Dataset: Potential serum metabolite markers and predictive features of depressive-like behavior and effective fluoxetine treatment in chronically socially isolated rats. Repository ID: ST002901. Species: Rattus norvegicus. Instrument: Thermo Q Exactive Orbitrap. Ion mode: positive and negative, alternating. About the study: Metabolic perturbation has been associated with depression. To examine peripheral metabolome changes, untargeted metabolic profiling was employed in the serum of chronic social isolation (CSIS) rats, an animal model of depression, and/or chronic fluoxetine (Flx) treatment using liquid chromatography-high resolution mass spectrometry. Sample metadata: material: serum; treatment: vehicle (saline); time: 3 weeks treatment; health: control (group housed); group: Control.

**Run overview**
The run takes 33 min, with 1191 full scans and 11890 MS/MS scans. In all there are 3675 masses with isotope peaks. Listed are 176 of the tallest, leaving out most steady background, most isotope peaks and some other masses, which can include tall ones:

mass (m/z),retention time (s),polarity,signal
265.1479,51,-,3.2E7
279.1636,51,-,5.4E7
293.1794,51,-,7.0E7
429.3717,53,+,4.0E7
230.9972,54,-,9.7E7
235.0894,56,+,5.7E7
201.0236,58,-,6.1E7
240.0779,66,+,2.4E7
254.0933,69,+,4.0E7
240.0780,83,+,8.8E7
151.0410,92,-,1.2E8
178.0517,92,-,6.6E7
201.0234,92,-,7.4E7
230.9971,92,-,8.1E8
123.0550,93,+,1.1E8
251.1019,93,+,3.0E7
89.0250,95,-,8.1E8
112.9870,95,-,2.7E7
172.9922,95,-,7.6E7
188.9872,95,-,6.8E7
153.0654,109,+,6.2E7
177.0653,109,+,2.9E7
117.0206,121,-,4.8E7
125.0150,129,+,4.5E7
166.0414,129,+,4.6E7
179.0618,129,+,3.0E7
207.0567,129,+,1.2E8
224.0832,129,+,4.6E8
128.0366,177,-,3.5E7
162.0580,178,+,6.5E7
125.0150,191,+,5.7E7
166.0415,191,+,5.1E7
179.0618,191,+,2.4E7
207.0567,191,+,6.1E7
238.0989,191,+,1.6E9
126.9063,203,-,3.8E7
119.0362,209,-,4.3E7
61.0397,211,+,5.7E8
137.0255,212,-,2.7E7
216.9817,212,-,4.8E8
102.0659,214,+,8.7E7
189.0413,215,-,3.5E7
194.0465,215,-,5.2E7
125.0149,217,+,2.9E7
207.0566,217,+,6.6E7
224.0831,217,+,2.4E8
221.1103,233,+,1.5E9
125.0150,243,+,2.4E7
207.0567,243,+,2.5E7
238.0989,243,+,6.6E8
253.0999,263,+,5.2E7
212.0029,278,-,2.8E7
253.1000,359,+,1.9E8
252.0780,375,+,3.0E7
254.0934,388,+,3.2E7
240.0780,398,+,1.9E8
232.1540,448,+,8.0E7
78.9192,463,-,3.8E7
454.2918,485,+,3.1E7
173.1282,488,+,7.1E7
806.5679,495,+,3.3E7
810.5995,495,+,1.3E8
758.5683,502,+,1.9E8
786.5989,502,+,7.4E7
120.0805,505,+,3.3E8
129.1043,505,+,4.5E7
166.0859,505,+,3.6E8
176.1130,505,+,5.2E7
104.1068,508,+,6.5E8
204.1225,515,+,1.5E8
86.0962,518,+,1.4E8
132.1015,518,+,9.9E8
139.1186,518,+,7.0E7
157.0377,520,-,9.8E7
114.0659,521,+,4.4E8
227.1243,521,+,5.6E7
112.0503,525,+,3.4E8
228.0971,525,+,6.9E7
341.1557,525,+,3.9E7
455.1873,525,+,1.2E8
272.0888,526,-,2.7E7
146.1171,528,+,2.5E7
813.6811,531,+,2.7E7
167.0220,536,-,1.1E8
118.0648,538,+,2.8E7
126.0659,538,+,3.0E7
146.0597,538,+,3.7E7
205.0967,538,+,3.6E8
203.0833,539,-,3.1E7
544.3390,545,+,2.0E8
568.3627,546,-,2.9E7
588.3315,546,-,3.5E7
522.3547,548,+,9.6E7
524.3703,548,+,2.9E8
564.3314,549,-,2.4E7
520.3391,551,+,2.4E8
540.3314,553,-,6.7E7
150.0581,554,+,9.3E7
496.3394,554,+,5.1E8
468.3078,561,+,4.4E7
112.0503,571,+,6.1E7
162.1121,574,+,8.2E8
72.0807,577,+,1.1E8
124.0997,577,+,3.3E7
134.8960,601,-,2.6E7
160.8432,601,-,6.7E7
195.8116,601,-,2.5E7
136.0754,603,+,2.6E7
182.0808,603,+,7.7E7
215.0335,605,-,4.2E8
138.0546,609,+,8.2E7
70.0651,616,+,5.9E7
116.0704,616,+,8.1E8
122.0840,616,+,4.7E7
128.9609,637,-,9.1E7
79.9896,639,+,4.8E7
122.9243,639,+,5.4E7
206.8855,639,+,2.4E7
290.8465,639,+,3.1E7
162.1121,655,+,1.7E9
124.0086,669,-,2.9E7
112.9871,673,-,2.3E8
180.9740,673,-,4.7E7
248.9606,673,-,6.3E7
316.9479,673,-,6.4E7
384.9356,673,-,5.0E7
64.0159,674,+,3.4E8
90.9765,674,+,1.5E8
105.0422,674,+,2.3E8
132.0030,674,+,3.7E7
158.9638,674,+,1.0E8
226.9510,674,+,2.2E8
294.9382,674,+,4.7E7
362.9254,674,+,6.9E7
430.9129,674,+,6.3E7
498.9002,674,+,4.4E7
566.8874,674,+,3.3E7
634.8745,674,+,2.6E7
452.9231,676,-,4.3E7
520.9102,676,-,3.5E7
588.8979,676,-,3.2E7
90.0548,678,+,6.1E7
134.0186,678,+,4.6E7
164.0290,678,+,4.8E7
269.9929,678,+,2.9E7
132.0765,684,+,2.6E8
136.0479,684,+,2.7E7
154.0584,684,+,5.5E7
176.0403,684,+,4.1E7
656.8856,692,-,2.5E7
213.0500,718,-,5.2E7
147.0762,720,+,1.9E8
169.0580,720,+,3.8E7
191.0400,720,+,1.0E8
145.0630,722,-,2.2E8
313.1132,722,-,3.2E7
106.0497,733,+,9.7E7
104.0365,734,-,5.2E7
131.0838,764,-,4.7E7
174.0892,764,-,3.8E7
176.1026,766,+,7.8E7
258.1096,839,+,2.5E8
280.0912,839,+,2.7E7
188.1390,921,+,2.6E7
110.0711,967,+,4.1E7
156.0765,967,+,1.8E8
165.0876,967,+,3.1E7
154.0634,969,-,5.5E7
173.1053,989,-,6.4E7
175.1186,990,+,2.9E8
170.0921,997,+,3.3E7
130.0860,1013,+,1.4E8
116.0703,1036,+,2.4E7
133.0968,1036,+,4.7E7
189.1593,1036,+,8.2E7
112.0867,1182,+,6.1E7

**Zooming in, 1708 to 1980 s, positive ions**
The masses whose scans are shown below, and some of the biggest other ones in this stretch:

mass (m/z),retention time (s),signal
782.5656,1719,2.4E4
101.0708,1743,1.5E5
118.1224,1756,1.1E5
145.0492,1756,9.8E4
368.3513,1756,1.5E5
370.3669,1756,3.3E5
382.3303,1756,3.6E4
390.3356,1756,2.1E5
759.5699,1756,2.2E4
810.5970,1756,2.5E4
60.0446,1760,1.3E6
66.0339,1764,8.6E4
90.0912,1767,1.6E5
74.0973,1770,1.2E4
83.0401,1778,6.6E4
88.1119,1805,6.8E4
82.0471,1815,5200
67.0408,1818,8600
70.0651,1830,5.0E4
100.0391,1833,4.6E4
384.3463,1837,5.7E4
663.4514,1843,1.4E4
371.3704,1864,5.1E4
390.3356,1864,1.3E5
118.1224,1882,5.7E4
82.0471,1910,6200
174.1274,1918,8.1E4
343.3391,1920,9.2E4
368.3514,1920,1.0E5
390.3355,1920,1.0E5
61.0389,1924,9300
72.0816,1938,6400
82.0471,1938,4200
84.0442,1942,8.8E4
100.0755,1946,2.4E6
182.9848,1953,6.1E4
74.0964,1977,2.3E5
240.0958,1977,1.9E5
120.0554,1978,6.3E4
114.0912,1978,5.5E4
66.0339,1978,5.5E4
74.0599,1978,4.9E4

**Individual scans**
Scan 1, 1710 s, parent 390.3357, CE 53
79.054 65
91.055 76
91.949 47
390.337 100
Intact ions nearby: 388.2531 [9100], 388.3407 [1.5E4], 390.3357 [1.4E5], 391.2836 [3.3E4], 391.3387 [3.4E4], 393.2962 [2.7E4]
Ion formula C25H44NO2+; adduct and structure open.
Peak formulas, by exact mass:
- 390.337: C25H44NO2+ precursor
- 91.055: C7H7+
- 79.054: C6H7+

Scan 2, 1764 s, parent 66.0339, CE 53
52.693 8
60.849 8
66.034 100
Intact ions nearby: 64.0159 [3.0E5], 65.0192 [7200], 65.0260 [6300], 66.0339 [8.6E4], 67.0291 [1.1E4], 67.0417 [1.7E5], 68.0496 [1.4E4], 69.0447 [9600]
Best ion formula, uncertain: C4H4N+. Another ion of the same compound would help confirm this.

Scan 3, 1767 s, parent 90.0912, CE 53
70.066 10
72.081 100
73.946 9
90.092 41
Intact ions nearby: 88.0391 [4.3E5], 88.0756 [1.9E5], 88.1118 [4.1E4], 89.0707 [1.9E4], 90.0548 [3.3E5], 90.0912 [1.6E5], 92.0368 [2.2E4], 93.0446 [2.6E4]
Likely formula C4H11NO ([M+H]+, ion C4H12NO+).
Peak formulas, by exact mass:
- 90.092: C4H12NO+ precursor
- 72.081: C4H10N+ (loss of H2O)
Ranked candidates for C4H11NO [M+H]+:
- Dimethylethanolamine, CN(C)CCO: 0.41
- 2-(ethylamino)ethanol, CCNCCO: 0.09
- N-methylpropan-1-amine oxide, CCC[NH+](C)[O-]: 0.08
- none of these: 0.42

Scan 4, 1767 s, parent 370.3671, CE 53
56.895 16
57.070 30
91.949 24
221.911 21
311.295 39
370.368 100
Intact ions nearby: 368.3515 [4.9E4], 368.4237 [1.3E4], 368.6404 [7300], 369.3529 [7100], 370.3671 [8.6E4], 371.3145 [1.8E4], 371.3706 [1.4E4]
Ion formula C23H48NO2+; adduct and structure open.
Peak formulas, by exact mass:
- 370.368: C23H48NO2+ precursor
- 311.295: C20H39O2+ (loss of C3H9N)
- 57.070: C4H9+

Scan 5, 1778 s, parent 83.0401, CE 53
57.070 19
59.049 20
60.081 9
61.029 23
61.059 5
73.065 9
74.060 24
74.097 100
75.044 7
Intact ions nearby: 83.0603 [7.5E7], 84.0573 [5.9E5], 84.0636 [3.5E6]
Formula: undetermined. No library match. The spectrum may be mixed.

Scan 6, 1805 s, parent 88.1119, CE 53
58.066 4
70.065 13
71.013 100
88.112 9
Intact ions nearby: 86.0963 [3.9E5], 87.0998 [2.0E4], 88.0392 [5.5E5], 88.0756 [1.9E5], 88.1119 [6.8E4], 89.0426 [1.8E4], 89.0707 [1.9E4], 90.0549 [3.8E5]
Best ion formula, uncertain: C5H14N+. Much of the strong signal is not assigned to this ion. The spectrum may be mixed.

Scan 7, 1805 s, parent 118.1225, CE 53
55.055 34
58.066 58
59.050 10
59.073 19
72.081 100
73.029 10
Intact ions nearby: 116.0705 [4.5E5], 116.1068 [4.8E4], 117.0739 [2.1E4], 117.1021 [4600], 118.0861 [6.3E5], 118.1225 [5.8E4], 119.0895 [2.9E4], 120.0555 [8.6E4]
Ion formula C6H16NO+; adduct and structure open. Likely class: Organonitrogen compounds.
Peak formulas, by exact mass:
- 72.081: C4H10N+ (loss of C2H6O)
- 59.050: C3H7O+ (loss of C3H9N)
- 58.066: C3H8N+ (loss of C3H8O)
- 55.055: C4H7+
Ranked candidates for C6H16NO [M]+:
- 2-methylcholine, CC(O)C[N+](C)(C)C: 0.10
- none of these: 0.90

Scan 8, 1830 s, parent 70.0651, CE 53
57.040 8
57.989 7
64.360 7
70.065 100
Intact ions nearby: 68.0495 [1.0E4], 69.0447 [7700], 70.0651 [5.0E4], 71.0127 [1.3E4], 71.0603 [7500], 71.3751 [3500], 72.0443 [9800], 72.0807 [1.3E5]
Best ion formula, uncertain: C4H8N+. Another ion of the same compound would help confirm this.

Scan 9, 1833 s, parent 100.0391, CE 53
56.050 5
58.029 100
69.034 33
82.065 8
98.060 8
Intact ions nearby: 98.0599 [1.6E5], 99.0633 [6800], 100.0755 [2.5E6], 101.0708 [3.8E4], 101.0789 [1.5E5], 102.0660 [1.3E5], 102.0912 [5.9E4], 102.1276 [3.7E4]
Best ion formula, uncertain: C4H6NO2+. The spectrum may be mixed.
Peak formulas, by exact mass:
- 58.029: C2H4NO+ (loss of C2H2O)
- 56.050: C3H6N+ (loss of CO2)

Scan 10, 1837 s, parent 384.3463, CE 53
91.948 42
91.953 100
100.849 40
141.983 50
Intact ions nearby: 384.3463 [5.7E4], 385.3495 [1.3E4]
Best ion formula, uncertain: C23H46NO3+. Much of the strong signal is not assigned to this ion.

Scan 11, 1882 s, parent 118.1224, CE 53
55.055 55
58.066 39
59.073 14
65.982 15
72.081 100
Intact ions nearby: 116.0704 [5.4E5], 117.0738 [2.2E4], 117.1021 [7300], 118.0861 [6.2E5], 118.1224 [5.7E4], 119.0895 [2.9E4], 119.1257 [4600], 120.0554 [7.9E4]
Ion formula C6H16NO+; adduct and structure open. Likely class: Organonitrogen compounds.
Peak formulas, by exact mass:
- 72.081: C4H10N+ (loss of C2H6O)
- 58.066: C3H8N+ (loss of C3H8O)
- 55.055: C4H7+
Ranked candidates for C6H16NO [M]+:
- 2-methylcholine, CC(O)C[N+](C)(C)C: 0.10
- none of these: 0.90

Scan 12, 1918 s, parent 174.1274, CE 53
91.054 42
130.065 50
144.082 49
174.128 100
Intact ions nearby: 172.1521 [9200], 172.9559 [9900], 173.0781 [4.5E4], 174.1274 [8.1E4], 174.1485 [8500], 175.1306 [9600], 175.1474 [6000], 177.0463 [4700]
Ion formula C12H16N+; adduct and structure open.
Peak formulas, by exact mass:
- 174.128: C12H16N+ precursor
- 144.082: C10H10N+ (loss of C2H6)
- 130.065: C9H8N+ (loss of C3H8)
- 91.054: C7H7+ (loss of C5H9N)

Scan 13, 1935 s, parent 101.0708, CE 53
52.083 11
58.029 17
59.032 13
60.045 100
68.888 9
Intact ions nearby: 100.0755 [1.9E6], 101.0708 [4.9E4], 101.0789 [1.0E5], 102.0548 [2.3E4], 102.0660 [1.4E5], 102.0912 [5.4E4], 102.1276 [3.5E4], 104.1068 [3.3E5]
Tentative formulas, best first: C4H9N2O+, score 0.28. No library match. The spectrum may be mixed.

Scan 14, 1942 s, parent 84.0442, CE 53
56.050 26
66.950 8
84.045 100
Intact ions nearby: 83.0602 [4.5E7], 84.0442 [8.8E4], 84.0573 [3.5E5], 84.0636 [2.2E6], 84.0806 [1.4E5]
Ion formula C4H6NO+; adduct and structure open.
Peak formulas, by exact mass:
- 84.045: C4H6NO+ precursor
- 56.050: C3H6N+ (loss of CO)

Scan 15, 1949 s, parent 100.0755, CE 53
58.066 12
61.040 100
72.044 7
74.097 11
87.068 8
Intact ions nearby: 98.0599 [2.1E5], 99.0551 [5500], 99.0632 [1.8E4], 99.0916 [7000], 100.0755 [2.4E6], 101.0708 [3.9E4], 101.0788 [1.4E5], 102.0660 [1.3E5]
Best ion formula, uncertain: C5H10NO+. Much of the strong signal is not assigned to this ion.

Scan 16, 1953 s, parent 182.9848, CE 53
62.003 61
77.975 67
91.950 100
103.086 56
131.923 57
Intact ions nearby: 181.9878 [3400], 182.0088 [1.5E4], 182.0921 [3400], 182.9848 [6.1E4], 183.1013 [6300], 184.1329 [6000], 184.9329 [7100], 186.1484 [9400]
Likely inorganic or metal-containing ion.

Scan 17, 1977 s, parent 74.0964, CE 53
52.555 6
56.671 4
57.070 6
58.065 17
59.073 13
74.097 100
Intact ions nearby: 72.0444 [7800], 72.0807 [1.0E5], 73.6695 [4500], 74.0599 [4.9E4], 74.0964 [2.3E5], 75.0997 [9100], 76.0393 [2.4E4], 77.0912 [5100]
Ion formula C4H12N+; adduct and structure open. Likely class: Organonitrogen compounds.
Peak formulas, by exact mass:
- 74.097: C4H12N+ precursor
- 58.065: C3H8N+ (loss of CH4)
- 57.070: C4H9+ (loss of NH3)

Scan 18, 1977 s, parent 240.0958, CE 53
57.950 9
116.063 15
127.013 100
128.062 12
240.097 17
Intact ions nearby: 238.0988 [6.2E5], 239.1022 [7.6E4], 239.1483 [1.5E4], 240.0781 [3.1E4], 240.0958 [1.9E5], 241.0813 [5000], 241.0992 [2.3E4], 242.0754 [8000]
Ion formula C13H17ClNO+; adduct and structure open. What was isolated is the M+2 isotope of that ion.

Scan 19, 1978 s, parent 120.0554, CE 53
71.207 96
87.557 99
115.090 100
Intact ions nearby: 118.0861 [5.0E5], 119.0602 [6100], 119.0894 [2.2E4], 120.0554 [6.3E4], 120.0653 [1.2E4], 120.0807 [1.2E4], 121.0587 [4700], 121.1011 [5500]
Best ion formula, uncertain: C6H6N3+. Another ion of the same compound would help confirm this. Much of the strong signal is not assigned to this ion.

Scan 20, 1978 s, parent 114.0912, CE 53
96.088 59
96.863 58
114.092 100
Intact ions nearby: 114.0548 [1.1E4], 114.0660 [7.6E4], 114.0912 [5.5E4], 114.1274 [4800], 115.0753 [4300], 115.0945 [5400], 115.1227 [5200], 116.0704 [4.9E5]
Best ion formula, uncertain: C6H12NO+. A better scan would help confirm this. The spectrum may be mixed.

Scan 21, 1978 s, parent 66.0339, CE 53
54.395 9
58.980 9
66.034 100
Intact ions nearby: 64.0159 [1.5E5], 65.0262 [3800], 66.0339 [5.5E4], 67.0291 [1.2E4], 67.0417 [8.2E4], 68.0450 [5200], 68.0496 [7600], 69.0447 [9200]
Best ion formula, uncertain: C4H4N+. Another ion of the same compound would help confirm this.

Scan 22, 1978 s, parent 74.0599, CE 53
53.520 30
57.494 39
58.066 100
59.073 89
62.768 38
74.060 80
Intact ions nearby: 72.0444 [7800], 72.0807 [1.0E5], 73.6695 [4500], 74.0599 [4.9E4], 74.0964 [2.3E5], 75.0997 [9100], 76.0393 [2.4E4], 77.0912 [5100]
Ion formula C3H8NO+; adduct and structure open. The spectrum may be mixed.

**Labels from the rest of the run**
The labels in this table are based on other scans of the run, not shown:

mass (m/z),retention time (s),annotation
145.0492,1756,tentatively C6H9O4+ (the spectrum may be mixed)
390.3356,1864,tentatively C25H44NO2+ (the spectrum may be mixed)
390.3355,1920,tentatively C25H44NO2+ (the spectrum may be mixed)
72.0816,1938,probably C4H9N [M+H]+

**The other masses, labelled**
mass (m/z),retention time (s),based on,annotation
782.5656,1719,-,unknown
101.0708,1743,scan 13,unknown
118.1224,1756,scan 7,C6H16NO+
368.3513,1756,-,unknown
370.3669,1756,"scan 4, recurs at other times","C23H48NO2+ (perhaps background, or a peak's tail)"
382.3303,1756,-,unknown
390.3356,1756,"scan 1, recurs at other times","C25H44NO2+ (perhaps background, or a peak's tail)"
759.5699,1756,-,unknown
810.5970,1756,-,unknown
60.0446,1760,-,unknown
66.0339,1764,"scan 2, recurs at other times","tentatively C4H4N+ (perhaps background, or a peak's tail)"
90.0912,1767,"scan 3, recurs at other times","probably C4H11NO [M+H]+ (perhaps background, or a peak's tail)"
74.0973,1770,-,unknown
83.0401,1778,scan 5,unknown
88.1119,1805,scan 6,tentatively C5H14N+ (the spectrum may be mixed)
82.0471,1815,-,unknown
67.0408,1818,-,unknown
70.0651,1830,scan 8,tentatively C4H8N+
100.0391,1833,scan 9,tentatively C4H6NO2+ (the spectrum may be mixed)
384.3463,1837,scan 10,tentatively C23H46NO3+ (the spectrum may be mixed)
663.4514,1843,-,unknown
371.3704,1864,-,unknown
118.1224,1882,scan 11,C6H16NO+
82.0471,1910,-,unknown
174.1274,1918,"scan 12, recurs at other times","C12H16N+ (perhaps background, or a peak's tail)"
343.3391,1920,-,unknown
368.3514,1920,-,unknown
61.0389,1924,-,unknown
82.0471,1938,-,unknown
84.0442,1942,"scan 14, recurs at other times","C4H6NO+ (perhaps background, or a peak's tail)"
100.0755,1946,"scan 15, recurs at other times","tentatively C5H10NO+ (the spectrum may be mixed) (perhaps background, or a peak's tail)"
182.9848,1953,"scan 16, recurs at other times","probably an inorganic or metal-containing ion (perhaps background, or a peak's tail)"
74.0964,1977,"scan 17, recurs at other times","C4H12N+ (perhaps background, or a peak's tail)"
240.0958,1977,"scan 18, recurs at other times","perhaps an isotope peak of C13H17ClNO+ (perhaps background, or a peak's tail)"
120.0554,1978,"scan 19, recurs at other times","tentatively C6H6N3+ (the spectrum may be mixed) (perhaps background, or a peak's tail)"
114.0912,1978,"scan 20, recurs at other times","tentatively C6H12NO+ (the spectrum may be mixed) (perhaps background, or a peak's tail)"
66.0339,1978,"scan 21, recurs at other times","tentatively C4H4N+ (perhaps background, or a peak's tail)"
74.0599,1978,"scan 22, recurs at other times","probably C3H8NO+ (the spectrum may be mixed) (perhaps background, or a peak's tail)"